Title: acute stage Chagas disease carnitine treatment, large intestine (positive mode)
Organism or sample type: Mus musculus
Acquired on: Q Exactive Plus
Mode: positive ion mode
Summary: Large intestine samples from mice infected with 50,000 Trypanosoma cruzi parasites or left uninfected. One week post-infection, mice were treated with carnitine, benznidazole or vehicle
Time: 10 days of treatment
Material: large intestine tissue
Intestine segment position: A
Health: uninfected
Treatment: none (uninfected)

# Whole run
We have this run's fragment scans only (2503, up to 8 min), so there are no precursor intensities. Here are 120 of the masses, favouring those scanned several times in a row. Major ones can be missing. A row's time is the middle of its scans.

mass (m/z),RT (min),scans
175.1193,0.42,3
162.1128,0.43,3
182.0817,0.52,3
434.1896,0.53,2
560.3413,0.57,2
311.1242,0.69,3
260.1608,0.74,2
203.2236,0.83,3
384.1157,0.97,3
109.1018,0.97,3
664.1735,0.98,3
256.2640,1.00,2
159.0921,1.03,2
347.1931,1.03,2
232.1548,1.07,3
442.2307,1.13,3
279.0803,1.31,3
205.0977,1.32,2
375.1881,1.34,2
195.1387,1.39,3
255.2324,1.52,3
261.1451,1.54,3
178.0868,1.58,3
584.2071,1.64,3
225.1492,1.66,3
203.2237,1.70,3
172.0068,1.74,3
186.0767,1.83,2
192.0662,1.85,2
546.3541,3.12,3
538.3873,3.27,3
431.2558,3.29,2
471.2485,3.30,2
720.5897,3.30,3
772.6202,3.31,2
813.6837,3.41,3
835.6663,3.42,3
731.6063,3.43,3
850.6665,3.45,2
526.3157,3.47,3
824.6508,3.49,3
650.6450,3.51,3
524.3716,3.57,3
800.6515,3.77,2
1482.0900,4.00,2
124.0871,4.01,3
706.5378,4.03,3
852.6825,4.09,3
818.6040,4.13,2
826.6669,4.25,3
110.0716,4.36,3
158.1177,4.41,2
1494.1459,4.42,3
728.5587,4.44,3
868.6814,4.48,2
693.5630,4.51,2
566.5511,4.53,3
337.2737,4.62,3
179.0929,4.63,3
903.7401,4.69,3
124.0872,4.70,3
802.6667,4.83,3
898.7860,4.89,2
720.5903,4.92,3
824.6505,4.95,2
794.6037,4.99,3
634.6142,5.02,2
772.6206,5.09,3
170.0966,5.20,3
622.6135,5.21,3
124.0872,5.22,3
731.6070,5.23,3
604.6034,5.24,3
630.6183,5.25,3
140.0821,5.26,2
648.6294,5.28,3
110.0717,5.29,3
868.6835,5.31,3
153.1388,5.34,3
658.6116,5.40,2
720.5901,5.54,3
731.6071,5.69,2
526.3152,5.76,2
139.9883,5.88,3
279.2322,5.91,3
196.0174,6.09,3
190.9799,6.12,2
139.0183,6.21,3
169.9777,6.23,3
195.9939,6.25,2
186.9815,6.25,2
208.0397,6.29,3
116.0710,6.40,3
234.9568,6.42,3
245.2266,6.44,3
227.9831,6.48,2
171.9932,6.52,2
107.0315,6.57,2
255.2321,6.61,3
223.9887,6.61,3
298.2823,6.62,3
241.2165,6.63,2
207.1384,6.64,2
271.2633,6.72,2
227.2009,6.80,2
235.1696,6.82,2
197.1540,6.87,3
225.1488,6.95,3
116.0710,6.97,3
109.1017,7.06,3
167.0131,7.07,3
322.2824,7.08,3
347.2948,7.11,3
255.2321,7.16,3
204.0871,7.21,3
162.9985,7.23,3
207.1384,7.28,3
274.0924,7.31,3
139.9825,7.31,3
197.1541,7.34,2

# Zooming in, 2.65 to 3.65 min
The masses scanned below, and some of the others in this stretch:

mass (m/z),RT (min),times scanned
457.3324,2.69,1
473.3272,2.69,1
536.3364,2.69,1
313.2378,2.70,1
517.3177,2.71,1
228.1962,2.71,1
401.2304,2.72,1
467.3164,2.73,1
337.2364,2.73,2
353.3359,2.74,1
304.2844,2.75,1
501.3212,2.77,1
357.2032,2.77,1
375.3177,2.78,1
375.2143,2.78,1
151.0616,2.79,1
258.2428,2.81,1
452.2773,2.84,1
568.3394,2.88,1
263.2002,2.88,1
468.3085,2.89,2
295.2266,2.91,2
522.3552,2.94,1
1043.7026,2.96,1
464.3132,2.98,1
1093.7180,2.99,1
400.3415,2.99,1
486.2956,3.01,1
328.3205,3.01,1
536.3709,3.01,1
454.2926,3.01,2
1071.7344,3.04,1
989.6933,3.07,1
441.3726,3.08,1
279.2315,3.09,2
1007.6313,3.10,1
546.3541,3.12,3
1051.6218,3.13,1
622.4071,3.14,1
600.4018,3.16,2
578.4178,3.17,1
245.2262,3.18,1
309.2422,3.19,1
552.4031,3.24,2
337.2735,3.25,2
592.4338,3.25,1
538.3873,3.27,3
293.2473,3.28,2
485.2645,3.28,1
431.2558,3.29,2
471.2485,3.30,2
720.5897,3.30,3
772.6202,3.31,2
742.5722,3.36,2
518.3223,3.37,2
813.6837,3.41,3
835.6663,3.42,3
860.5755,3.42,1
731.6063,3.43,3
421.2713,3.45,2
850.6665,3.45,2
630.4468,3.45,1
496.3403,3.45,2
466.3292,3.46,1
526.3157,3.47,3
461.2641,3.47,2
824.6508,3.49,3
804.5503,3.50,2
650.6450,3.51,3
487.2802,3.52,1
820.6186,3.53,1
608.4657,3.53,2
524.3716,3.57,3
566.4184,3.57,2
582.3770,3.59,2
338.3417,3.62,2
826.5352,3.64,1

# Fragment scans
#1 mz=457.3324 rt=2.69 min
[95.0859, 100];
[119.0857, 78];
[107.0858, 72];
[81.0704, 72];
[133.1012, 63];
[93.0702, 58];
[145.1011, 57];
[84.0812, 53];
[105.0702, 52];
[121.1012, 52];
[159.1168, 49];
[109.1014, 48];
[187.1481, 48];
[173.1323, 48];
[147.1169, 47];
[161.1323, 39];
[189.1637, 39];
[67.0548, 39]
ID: By mass alone: 173.1323 C13H17+, 161.1323 C12H17+, 159.1168 C12H15+, 147.1169 C11H15+, 145.1011 C11H13+, 133.1012 C10H13+, 121.1012 C9H13+, 119.0857 C9H11+, 109.1014 C8H13+, 107.0858 C8H11+, 105.0702 C8H9+, 95.0859 C7H11+, 93.0702 C7H9+, 84.0812 C5H10N+, 81.0704 C6H9+, 67.0548 C5H7+. Formula candidates: C30H41N4+ 0.11. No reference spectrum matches.

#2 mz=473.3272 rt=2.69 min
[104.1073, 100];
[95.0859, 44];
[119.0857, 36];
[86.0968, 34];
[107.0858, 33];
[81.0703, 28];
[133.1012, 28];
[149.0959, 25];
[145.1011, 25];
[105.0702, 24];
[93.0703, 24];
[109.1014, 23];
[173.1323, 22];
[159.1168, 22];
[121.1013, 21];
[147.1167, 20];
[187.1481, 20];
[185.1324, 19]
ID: By mass alone: 173.1323 C13H17+, 159.1168 C12H15+, 147.1167 C11H15+, 145.1011 C11H13+, 133.1012 C10H13+, 121.1013 C9H13+, 119.0857 C9H11+, 109.1014 C8H13+, 107.0858 C8H11+, 105.0702 C8H9+, 104.1073 C5H14NO+, 95.0859 C7H11+, 93.0703 C7H9+, 86.0968 C5H12N+, 81.0703 C6H9+. Formula candidates: C30H41N4O+ 0.28. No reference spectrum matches.

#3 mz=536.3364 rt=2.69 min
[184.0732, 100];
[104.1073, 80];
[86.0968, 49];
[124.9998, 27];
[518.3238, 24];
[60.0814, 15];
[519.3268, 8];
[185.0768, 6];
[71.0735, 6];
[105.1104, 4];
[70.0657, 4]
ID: Likely formula C26H50NO8P ([M+H]+, ion C26H51NO8P+). (p = 0.97). Likely class: Glycerophospholipids.
Peaks: 60.0814 C3H10N+; 70.0657 C4H8N+; 86.0968 C5H12N+; 104.1073 C5H14NO+; 124.9998 C2H6O4P+; 184.0732 C5H15NO4P+; 518.3238 C26H49NO7P+ (H2O lost)

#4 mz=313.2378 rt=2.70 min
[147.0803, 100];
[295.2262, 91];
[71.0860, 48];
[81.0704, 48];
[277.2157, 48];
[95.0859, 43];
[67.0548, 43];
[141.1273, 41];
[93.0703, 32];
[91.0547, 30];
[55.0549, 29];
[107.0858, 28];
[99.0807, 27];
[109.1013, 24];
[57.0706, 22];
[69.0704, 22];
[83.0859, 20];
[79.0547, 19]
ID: By mass alone: 109.1013 C8H13+, 107.0858 C8H11+, 99.0807 C6H11O+, 95.0859 C7H11+, 93.0703 C7H9+, 91.0547 C7H7+, 83.0859 C6H11+, 81.0704 C6H9+, 79.0547 C6H7+, 71.0860 C5H11+, 69.0704 C5H9+, 67.0548 C5H7+, 57.0706 C4H9+, 55.0549 C4H7+. No formula scored well. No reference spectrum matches.

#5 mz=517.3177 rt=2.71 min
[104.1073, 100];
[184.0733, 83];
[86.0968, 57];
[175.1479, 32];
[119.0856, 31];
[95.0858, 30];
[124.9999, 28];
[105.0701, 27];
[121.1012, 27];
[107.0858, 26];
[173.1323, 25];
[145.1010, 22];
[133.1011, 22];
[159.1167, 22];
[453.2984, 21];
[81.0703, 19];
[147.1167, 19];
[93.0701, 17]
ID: By mass alone: 173.1323 C13H17+, 159.1167 C12H15+, 147.1167 C11H15+, 145.1010 C11H13+, 133.1011 C10H13+, 121.1012 C9H13+, 119.0856 C9H11+, 107.0858 C8H11+, 105.0701 C8H9+, 104.1073 C5H14NO+, 95.0858 C7H11+, 93.0701 C7H9+, 86.0968 C5H12N+, 81.0703 C6H9+. No formula scored well. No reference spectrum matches.

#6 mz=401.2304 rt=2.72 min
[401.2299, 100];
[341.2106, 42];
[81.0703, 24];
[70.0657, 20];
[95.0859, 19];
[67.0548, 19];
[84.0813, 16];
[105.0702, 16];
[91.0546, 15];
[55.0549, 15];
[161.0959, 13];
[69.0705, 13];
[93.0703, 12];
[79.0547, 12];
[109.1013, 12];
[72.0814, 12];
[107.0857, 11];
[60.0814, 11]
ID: Precursor loses C2H4O2 to 341.2106. By mass alone: 109.1013 C8H13+, 107.0857 C8H11+, 105.0702 C8H9+, 95.0859 C7H11+, 93.0703 C7H9+, 91.0546 C7H7+, 84.0813 C5H10N+, 81.0703 C6H9+, 79.0547 C6H7+, 72.0814 C4H10N+, 70.0657 C4H8N+, 69.0705 C5H9+, 67.0548 C5H7+, 60.0814 C3H10N+, 55.0549 C4H7+. No formula scored well. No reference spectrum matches.

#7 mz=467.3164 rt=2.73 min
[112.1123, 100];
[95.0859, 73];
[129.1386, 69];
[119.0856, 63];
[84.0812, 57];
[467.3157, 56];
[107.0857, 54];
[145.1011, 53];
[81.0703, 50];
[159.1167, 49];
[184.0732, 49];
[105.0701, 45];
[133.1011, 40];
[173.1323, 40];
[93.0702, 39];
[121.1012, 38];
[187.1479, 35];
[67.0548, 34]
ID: By mass alone: 173.1323 C13H17+, 159.1167 C12H15+, 145.1011 C11H13+, 133.1011 C10H13+, 129.1386 C7H17N2+, 121.1012 C9H13+, 119.0856 C9H11+, 112.1123 C7H14N+, 107.0857 C8H11+, 105.0701 C8H9+, 95.0859 C7H11+, 93.0702 C7H9+, 84.0812 C5H10N+, 81.0703 C6H9+, 67.0548 C5H7+. No formula scored well. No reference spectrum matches.

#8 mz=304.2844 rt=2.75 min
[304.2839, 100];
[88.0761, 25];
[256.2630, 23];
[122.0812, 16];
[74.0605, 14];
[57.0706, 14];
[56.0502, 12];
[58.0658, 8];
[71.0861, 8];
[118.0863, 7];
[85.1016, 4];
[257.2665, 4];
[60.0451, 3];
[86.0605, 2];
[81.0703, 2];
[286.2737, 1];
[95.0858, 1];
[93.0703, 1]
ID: [M+H]+ of C17H37NO3; a weak lead is N,N-bis(2-hydroxyethyl)tridecan-1-amine oxide, CCCCCCCCCCCCC[N+]([O-])(CCO)CCO or something close to it. (p = 0.55). Likely class: Organonitrogen compounds.
Peaks: 56.0502 C3H6N+; 57.0706 C4H9+; 58.0658 C3H8N+; 60.0451 C2H6NO+; 71.0861 C5H11+; 74.0605 C3H8NO+; 81.0703 C6H9+; 85.1016 C6H13+; 86.0605 C4H8NO+; 88.0761 C4H10NO+; 93.0703 C7H9+; 95.0858 C7H11+; 118.0863 C5H12NO2+; 122.0812 C4H12NO3+; 256.2630 C16H34NO+ (CH4O2 lost); 286.2737 C17H36NO2+ (H2O lost); 304.2839 precursor

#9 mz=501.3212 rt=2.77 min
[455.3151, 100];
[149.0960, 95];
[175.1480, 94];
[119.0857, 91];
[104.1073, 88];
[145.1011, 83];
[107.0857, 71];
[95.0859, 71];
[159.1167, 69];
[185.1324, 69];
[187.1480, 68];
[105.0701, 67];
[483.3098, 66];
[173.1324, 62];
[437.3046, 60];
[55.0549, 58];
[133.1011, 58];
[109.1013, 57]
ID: Precursor loses H2O to 483.3098, CH2O2 to 455.3151, CH2O2 + H2O to 437.3046. By mass alone: 173.1324 C13H17+, 159.1167 C12H15+, 145.1011 C11H13+, 133.1011 C10H13+, 119.0857 C9H11+, 109.1013 C8H13+, 107.0857 C8H11+, 105.0701 C8H9+, 104.1073 C5H14NO+, 95.0859 C7H11+, 55.0549 C4H7+. No formula scored well. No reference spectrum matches.

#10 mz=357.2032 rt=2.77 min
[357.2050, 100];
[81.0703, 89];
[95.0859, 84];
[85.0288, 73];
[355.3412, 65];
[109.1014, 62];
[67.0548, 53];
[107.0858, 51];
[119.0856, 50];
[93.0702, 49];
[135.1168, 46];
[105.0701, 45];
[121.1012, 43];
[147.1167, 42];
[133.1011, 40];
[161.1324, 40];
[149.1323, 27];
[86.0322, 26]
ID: By mass alone: 161.1324 C12H17+, 149.1323 C11H17+, 147.1167 C11H15+, 135.1168 C10H15+, 133.1011 C10H13+, 121.1012 C9H13+, 119.0856 C9H11+, 109.1014 C8H13+, 107.0858 C8H11+, 105.0701 C8H9+, 95.0859 C7H11+, 93.0702 C7H9+, 85.0288 C4H5O2+, 81.0703 C6H9+, 67.0548 C5H7+. Formula candidates: C17H29N2O6+ 0.11. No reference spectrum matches.

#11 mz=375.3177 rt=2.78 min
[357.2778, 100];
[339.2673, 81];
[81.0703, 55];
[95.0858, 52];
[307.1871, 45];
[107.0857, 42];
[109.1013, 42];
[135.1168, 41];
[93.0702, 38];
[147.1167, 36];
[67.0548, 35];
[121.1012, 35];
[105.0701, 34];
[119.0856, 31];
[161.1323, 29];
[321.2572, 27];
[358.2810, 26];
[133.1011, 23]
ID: By mass alone: 161.1323 C12H17+, 147.1167 C11H15+, 135.1168 C10H15+, 133.1011 C10H13+, 121.1012 C9H13+, 119.0856 C9H11+, 109.1013 C8H13+, 107.0857 C8H11+, 105.0701 C8H9+, 95.0858 C7H11+, 93.0702 C7H9+, 81.0703 C6H9+, 67.0548 C5H7+. No formula scored well. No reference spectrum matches.

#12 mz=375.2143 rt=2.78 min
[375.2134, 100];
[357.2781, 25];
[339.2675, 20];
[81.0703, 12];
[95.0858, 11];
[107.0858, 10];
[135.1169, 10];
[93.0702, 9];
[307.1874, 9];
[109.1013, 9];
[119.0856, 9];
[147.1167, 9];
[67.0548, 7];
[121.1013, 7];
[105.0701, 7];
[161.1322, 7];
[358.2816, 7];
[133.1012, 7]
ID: Likely formula C20H32O5 ([M+Na]+, ion C20H32NaO5+). This scan alone may not settle the call. (p = 0.86).
Peaks: 67.0548 C5H7+; 81.0703 C6H9+; 93.0702 C7H9+; 95.0858 C7H11+; 105.0701 C8H9+; 107.0858 C8H11+; 109.1013 C8H13+; 119.0856 C9H11+; 121.1013 C9H13+; 133.1012 C10H13+; 135.1169 C10H15+; 147.1167 C11H15+; 161.1322 C12H17+; 307.1874 C16H28NaO4+ (C4H4O lost); 375.2134 precursor

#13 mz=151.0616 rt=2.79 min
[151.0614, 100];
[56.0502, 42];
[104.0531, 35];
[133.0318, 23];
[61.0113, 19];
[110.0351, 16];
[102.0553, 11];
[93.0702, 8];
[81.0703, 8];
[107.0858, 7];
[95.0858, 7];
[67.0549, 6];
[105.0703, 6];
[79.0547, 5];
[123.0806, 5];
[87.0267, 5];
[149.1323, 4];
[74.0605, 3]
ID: The ion is C6H7N4O+.

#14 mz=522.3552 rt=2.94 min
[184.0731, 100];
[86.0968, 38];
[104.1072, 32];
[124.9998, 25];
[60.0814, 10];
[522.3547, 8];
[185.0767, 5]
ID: Level 3: LPC 18:1 | C26H52NO7P | [M+H]+.
Peaks: 60.0814 C3H10N+; 86.0968 C5H12N+; 104.1072 C5H14NO+; 124.9998 C2H6O4P+; 184.0731 C5H15NO4P+; 522.3547 precursor

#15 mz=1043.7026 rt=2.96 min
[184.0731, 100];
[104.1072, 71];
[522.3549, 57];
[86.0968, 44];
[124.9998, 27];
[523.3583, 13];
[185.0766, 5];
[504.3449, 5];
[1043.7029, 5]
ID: Appears at about the same time as scan 14, and the two masses fit one molecule, C26H52NO7P, as [M+H]+ there and [2M+H]+ here. The ion is then C52H105N2O14P2+.
Peaks: 86.0968 C5H12N+; 104.1072 C5H14NO+; 124.9998 C2H6O4P+; 184.0731 C5H15NO4P+; 504.3449 C26H51NO6P+; 1043.7029 precursor

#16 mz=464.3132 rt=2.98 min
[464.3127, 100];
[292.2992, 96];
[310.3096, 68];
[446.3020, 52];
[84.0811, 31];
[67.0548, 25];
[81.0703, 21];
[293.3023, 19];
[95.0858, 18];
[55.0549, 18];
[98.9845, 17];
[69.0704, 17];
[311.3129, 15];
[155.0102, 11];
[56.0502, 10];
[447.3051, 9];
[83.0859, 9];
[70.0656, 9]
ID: The ion is C23H47NO6P+. (p = 1.00). Likely class: Glycerophospholipids.
Peaks: 55.0549 C4H7+; 56.0502 C3H6N+; 67.0548 C5H7+; 69.0704 C5H9+; 70.0656 C4H8N+; 81.0703 C6H9+; 83.0859 C6H11+; 84.0811 C5H10N+; 95.0858 C7H11+; 98.9845 H4O4P+; 155.0102 C3H8O5P+; 292.2992 C20H38N+; 310.3096 C20H40NO+; 446.3020 C23H45NO5P+ (H2O lost); 464.3127 precursor

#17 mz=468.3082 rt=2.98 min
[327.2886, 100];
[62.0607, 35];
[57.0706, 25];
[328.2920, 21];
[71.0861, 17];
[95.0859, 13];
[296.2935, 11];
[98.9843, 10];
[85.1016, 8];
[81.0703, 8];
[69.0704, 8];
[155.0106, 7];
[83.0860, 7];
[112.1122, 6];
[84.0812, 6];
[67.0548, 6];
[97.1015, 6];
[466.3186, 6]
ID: [M+H]+ of LPE 17:0, C22H46NO7P (rule-based lipid annotation).
Peaks: 57.0706 C4H9+; 62.0607 C2H8NO+; 67.0548 C5H7+; 69.0704 C5H9+; 71.0861 C5H11+; 81.0703 C6H9+; 83.0860 C6H11+; 84.0812 C5H10N+; 85.1016 C6H13+; 95.0859 C7H11+; 97.1015 C7H13+; 98.9843 H4O4P+; 112.1122 C7H14N+; 155.0106 C3H8O5P+; 327.2886 C20H39O3+

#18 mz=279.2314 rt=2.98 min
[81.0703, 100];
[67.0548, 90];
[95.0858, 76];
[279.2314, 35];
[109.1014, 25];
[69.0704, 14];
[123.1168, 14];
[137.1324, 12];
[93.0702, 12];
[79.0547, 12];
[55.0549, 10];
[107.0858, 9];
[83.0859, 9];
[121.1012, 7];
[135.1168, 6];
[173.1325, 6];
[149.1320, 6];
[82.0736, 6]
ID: The ion is C18H31O2+. (p = 1.00). Likely class: Fatty Acyls.
Peaks: 55.0549 C4H7+; 67.0548 C5H7+; 69.0704 C5H9+; 79.0547 C6H7+; 81.0703 C6H9+; 83.0859 C6H11+; 93.0702 C7H9+; 95.0858 C7H11+; 107.0858 C8H11+; 109.1014 C8H13+; 121.1012 C9H13+; 123.1168 C9H15+; 135.1168 C10H15+; 137.1324 C10H17+; 149.1320 C11H17+; 279.2314 precursor

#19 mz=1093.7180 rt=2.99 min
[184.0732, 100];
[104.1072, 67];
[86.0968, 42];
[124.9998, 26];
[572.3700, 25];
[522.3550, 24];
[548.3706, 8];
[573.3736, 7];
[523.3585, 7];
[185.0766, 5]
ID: Lipid LPC 19:1 (C27H54NO7P, [2M+Na]+); chains and positions are not fixed. Another ion of the same compound would help confirm this. (p = 0.92).
Peaks: 86.0968 C5H12N+; 104.1072 C5H14NO+

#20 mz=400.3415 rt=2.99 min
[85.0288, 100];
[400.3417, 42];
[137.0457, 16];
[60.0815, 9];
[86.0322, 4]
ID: The ion is C23H46NO4+. (p = 1.00). Likely class: Fatty Acyls.
Peaks: 60.0815 C3H10N+; 85.0288 C4H5O2+; 400.3417 precursor

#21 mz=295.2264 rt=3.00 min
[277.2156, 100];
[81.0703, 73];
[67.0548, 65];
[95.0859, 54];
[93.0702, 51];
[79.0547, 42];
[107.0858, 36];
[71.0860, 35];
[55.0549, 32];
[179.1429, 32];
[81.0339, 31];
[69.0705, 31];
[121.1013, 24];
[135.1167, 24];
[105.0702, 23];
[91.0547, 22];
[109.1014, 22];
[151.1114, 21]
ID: The ion is C18H31O3+. (p = 1.00).
Peaks: 55.0549 C4H7+; 67.0548 C5H7+; 69.0705 C5H9+; 71.0860 C5H11+; 79.0547 C6H7+; 81.0339 C5H5O+; 81.0703 C6H9+; 91.0547 C7H7+; 93.0702 C7H9+; 95.0859 C7H11+; 105.0702 C8H9+; 107.0858 C8H11+; 109.1014 C8H13+; 121.1013 C9H13+; 135.1167 C10H15+; 151.1114 C10H15O+; 179.1429 C12H19O+; 277.2156 C18H29O2+ (H2O lost)

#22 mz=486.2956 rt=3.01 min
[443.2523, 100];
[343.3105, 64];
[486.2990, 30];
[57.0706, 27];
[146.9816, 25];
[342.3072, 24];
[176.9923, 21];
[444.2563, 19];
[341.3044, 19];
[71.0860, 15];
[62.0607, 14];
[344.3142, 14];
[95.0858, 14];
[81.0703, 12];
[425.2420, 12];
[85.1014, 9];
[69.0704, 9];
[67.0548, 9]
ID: Probably LPE O-18:2, C23H46NO6P, as [M+Na]+. (p = 0.76).
Peaks: 57.0706 C4H9+; 62.0607 C2H8NO+; 67.0548 C5H7+; 69.0704 C5H9+; 71.0860 C5H11+; 81.0703 C6H9+; 85.1014 C6H13+; 95.0858 C7H11+; 146.9816 C2H5NaO4P+; 176.9923 C3H7NaO5P+; 341.3044 C21H41O3+; 425.2420 C21H39NaO5P+ (C2H7NO lost); 443.2523 C21H41NaO6P+ (C2H5N lost); 486.2990 precursor

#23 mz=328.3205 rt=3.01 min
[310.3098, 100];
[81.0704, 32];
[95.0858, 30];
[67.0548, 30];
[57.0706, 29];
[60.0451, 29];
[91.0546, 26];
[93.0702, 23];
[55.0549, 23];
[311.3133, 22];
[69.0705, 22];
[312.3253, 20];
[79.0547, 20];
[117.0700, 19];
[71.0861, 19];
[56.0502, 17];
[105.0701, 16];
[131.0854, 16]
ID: The ion is C20H42NO2+. (p = 1.00).
Peaks: 55.0549 C4H7+; 56.0502 C3H6N+; 57.0706 C4H9+; 60.0451 C2H6NO+; 67.0548 C5H7+; 69.0705 C5H9+; 71.0861 C5H11+; 79.0547 C6H7+; 81.0704 C6H9+; 91.0546 C7H7+; 93.0702 C7H9+; 95.0858 C7H11+; 105.0701 C8H9+; 310.3098 C20H40NO+ (H2O lost)

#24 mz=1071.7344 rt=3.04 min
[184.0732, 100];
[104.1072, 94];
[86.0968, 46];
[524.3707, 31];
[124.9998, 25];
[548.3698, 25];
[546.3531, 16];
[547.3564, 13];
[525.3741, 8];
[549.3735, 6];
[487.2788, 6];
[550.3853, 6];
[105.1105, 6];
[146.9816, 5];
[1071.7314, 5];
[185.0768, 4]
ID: Appears at about the same time as scan 19, and together they fit one molecule, C27H54NO7P, as [2M+Na]+ there and [2M+H]+ here. Lipid LPC 19:1 (C27H54NO7P, [2M+H]+); chains and positions are not fixed. Another ion of the same compound would help confirm this. (p = 0.92).
Peaks: 86.0968 C5H12N+; 104.1072 C5H14NO+; 124.9998 C2H6O4P+; 184.0732 C5H15NO4P+; 1071.7314 precursor

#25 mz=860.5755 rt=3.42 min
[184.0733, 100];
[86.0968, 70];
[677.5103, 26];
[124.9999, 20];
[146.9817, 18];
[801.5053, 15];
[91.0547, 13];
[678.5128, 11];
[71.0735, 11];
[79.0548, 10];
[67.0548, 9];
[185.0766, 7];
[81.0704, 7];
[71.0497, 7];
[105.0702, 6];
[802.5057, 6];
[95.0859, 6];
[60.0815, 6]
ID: Precursor loses C3H9N to 801.5053. By mass alone: 105.0702 C8H9+, 95.0859 C7H11+, 91.0547 C7H7+, 86.0968 C5H12N+, 81.0704 C6H9+, 79.0548 C6H7+, 71.0497 C4H7O+, 67.0548 C5H7+, 60.0815 C3H10N+. No formula scored well. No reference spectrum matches.

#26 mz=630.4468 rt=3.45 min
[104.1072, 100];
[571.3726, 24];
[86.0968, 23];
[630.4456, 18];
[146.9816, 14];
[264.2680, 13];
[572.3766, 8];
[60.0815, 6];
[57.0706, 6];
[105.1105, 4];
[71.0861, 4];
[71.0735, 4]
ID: Tentatively the lipid LPC 24:0 (C32H66NO7P, [M+Na]+). (p = 0.53).
Peaks: 57.0706 C4H9+; 60.0815 C3H10N+; 71.0861 C5H11+; 86.0968 C5H12N+; 104.1072 C5H14NO+; 146.9816 C2H5NaO4P+; 571.3726 C29H57NaO7P+ (C3H9N lost); 630.4456 precursor

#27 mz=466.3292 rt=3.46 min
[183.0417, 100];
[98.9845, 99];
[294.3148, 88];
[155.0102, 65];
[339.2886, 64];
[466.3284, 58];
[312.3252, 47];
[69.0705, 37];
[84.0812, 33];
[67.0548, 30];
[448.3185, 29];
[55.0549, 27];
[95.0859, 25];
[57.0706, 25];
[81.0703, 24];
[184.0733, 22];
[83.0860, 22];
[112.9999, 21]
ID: Probably LPE O-18:1, C23H48NO6P, as [M+H]+. (p = 0.87).
Peaks: 55.0549 C4H7+; 57.0706 C4H9+; 67.0548 C5H7+; 69.0705 C5H9+; 81.0703 C6H9+; 83.0860 C6H11+; 84.0812 C5H10N+; 95.0859 C7H11+; 98.9845 H4O4P+; 112.9999 CH6O4P+; 155.0102 C3H8O5P+; 183.0417 C5H12O5P+; 184.0733 C5H15NO4P+; 294.3148 C20H40N+; 312.3252 C20H42NO+; 339.2886 C21H39O3+; 448.3185 C23H47NO5P+ (H2O lost); 466.3284 precursor

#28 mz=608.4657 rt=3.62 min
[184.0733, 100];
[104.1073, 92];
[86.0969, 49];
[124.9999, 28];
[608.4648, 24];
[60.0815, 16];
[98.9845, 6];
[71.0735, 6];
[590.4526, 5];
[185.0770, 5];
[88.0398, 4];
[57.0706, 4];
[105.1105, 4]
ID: Comes out with scan 26, and the two masses fit one molecule, C32H66NO7P, as [M+Na]+ there and [M+H]+ here. Fragments are those of a lysophosphatidylcholine. Mass fits LPC 24:0, C32H66NO7P, as [M+H]+.
Peaks: 57.0706 C4H9+; 60.0815 C3H10N+; 86.0969 C5H12N+; 88.0398 C3H6NO2+; 98.9845 H4O4P+; 104.1073 C5H14NO+; 124.9999 C2H6O4P+; 184.0733 C5H15NO4P+; 590.4526 C32H65NO6P+ (H2O lost); 608.4648 precursor

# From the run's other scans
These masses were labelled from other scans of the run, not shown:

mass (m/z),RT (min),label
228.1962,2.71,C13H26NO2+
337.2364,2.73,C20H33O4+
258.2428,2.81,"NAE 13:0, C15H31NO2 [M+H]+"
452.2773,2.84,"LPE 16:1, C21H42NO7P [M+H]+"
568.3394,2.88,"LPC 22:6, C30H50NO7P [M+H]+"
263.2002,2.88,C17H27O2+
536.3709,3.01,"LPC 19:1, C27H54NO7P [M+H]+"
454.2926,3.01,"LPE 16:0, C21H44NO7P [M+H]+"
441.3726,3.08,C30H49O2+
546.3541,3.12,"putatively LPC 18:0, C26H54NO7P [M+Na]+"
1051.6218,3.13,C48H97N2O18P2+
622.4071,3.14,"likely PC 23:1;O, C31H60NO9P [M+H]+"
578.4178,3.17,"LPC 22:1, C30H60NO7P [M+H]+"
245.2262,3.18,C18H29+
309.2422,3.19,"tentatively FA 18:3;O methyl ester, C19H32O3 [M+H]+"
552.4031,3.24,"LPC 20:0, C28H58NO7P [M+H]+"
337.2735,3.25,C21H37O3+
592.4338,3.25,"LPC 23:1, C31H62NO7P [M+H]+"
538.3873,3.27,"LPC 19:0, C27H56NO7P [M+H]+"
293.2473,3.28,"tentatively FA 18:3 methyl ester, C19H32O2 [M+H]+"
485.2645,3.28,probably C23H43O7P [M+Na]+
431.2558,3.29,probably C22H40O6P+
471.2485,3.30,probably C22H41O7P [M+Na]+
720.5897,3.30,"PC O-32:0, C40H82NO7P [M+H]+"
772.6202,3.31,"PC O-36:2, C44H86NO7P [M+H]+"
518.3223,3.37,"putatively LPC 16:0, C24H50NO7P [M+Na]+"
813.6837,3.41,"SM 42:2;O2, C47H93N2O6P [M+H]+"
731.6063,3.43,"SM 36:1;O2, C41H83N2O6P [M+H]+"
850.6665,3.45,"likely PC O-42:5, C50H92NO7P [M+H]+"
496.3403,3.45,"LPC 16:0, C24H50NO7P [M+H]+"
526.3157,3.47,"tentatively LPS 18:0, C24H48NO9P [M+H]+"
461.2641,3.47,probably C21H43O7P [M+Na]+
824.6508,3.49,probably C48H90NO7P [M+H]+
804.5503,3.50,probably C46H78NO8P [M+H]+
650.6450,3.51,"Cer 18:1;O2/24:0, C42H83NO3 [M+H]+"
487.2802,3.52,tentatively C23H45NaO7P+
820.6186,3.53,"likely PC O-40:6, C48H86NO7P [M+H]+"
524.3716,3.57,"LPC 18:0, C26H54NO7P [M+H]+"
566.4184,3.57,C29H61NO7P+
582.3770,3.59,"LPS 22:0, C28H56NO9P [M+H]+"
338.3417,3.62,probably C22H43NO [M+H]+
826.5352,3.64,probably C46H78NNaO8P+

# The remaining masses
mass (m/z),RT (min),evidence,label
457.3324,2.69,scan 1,no label
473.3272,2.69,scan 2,no label
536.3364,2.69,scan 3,probably C26H50NO8P [M+H]+
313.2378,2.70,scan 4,no label
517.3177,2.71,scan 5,no label
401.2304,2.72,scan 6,no label
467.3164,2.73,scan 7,no label
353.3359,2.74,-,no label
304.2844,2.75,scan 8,"tentatively N,N-bis(2-hydroxyethyl)tridecan-1-amine oxide or an isomer, C17H37NO3 [M+H]+, usually a lab contaminant"
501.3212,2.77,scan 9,no label
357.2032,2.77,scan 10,no label
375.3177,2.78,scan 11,no label
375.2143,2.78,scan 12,probably C20H32O5 [M+Na]+
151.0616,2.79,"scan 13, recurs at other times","probably C6H7N4O+ (perhaps background, or a peak's tail)"
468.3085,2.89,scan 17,"LPE 17:0, C22H46NO7P [M+H]+"
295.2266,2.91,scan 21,C18H31O3+
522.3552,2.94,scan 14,"LPC 18:1, C26H52NO7P [M+H]+"
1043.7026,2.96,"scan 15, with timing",probably [2M+H]+ of the molecule that gives 522.3552 (LPC 18:1)
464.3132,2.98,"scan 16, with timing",probably [M+H]+ of the molecule that gives 486.2956 (likely LPE O-18:2)
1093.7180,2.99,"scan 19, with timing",probably [2M+Na]+ of the molecule that gives 536.3709 (LPC 19:1)
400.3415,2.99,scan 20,C23H46NO4+
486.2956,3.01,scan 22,"likely LPE O-18:2, C23H46NO6P [M+Na]+"
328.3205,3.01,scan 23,C20H42NO2+
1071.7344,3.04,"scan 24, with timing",probably [2M+H]+ of the molecule that gives 536.3709 (LPC 19:1)
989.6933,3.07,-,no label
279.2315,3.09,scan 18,C18H31O2+
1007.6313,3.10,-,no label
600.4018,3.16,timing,probably [M+Na]+ of the molecule that gives 578.4178 (LPC 22:1)
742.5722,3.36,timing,probably [M+Na]+ of the molecule that gives 720.5897 (PC O-32:0)
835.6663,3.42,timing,probably [M+Na]+ of the molecule that gives 813.6837 (SM 42:2;O2)
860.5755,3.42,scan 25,no label
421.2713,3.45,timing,probably [M+H-H2O]+ of the molecule that gives 461.2641 (C21H43O7P)
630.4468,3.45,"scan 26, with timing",probably [M+Na]+ of the molecule that gives 608.4657 (LPC 24:0)
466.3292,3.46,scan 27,"likely LPE O-18:1, C23H48NO6P [M+H]+"
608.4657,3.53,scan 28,"LPC 24:0, C32H66NO7P [M+H]+"

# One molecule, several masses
- At 2.94 min, 2 masses probably come from one molecule, LPC 18:1 (C26H52NO7P): 522.3552 [M+H]+ and 1043.7026 [2M+H]+.
- At 3.01 min, 2 masses probably come from one molecule, likely LPE O-18:2 (C23H46NO6P): 486.2956 [M+Na]+ and 464.3132 [M+H]+.
- At 3.01 min, 3 masses probably come from one molecule, LPC 19:1 (C27H54NO7P): 536.3709 [M+H]+, 1071.7344 [2M+H]+ and 1093.7180 [2M+Na]+.
- At 3.17 min, 2 masses probably come from one molecule, LPC 22:1 (C30H60NO7P): 578.4178 [M+H]+ and 600.4018 [M+Na]+.
- At 3.30 min, 2 masses probably come from one molecule, PC O-32:0 (C40H82NO7P): 720.5897 [M+H]+ and 742.5722 [M+Na]+.
- At 3.41 min, 2 masses probably come from one molecule, SM 42:2;O2 (C47H93N2O6P): 813.6837 [M+H]+ and 835.6663 [M+Na]+.
- At 3.47 min, 2 masses probably come from one molecule, C21H43O7P: 461.2641 [M+Na]+ and 421.2713 [M+H-H2O]+.
- At 3.53 min, 2 masses probably come from one molecule, LPC 24:0 (C32H66NO7P): 608.4657 [M+H]+ and 630.4468 [M+Na]+.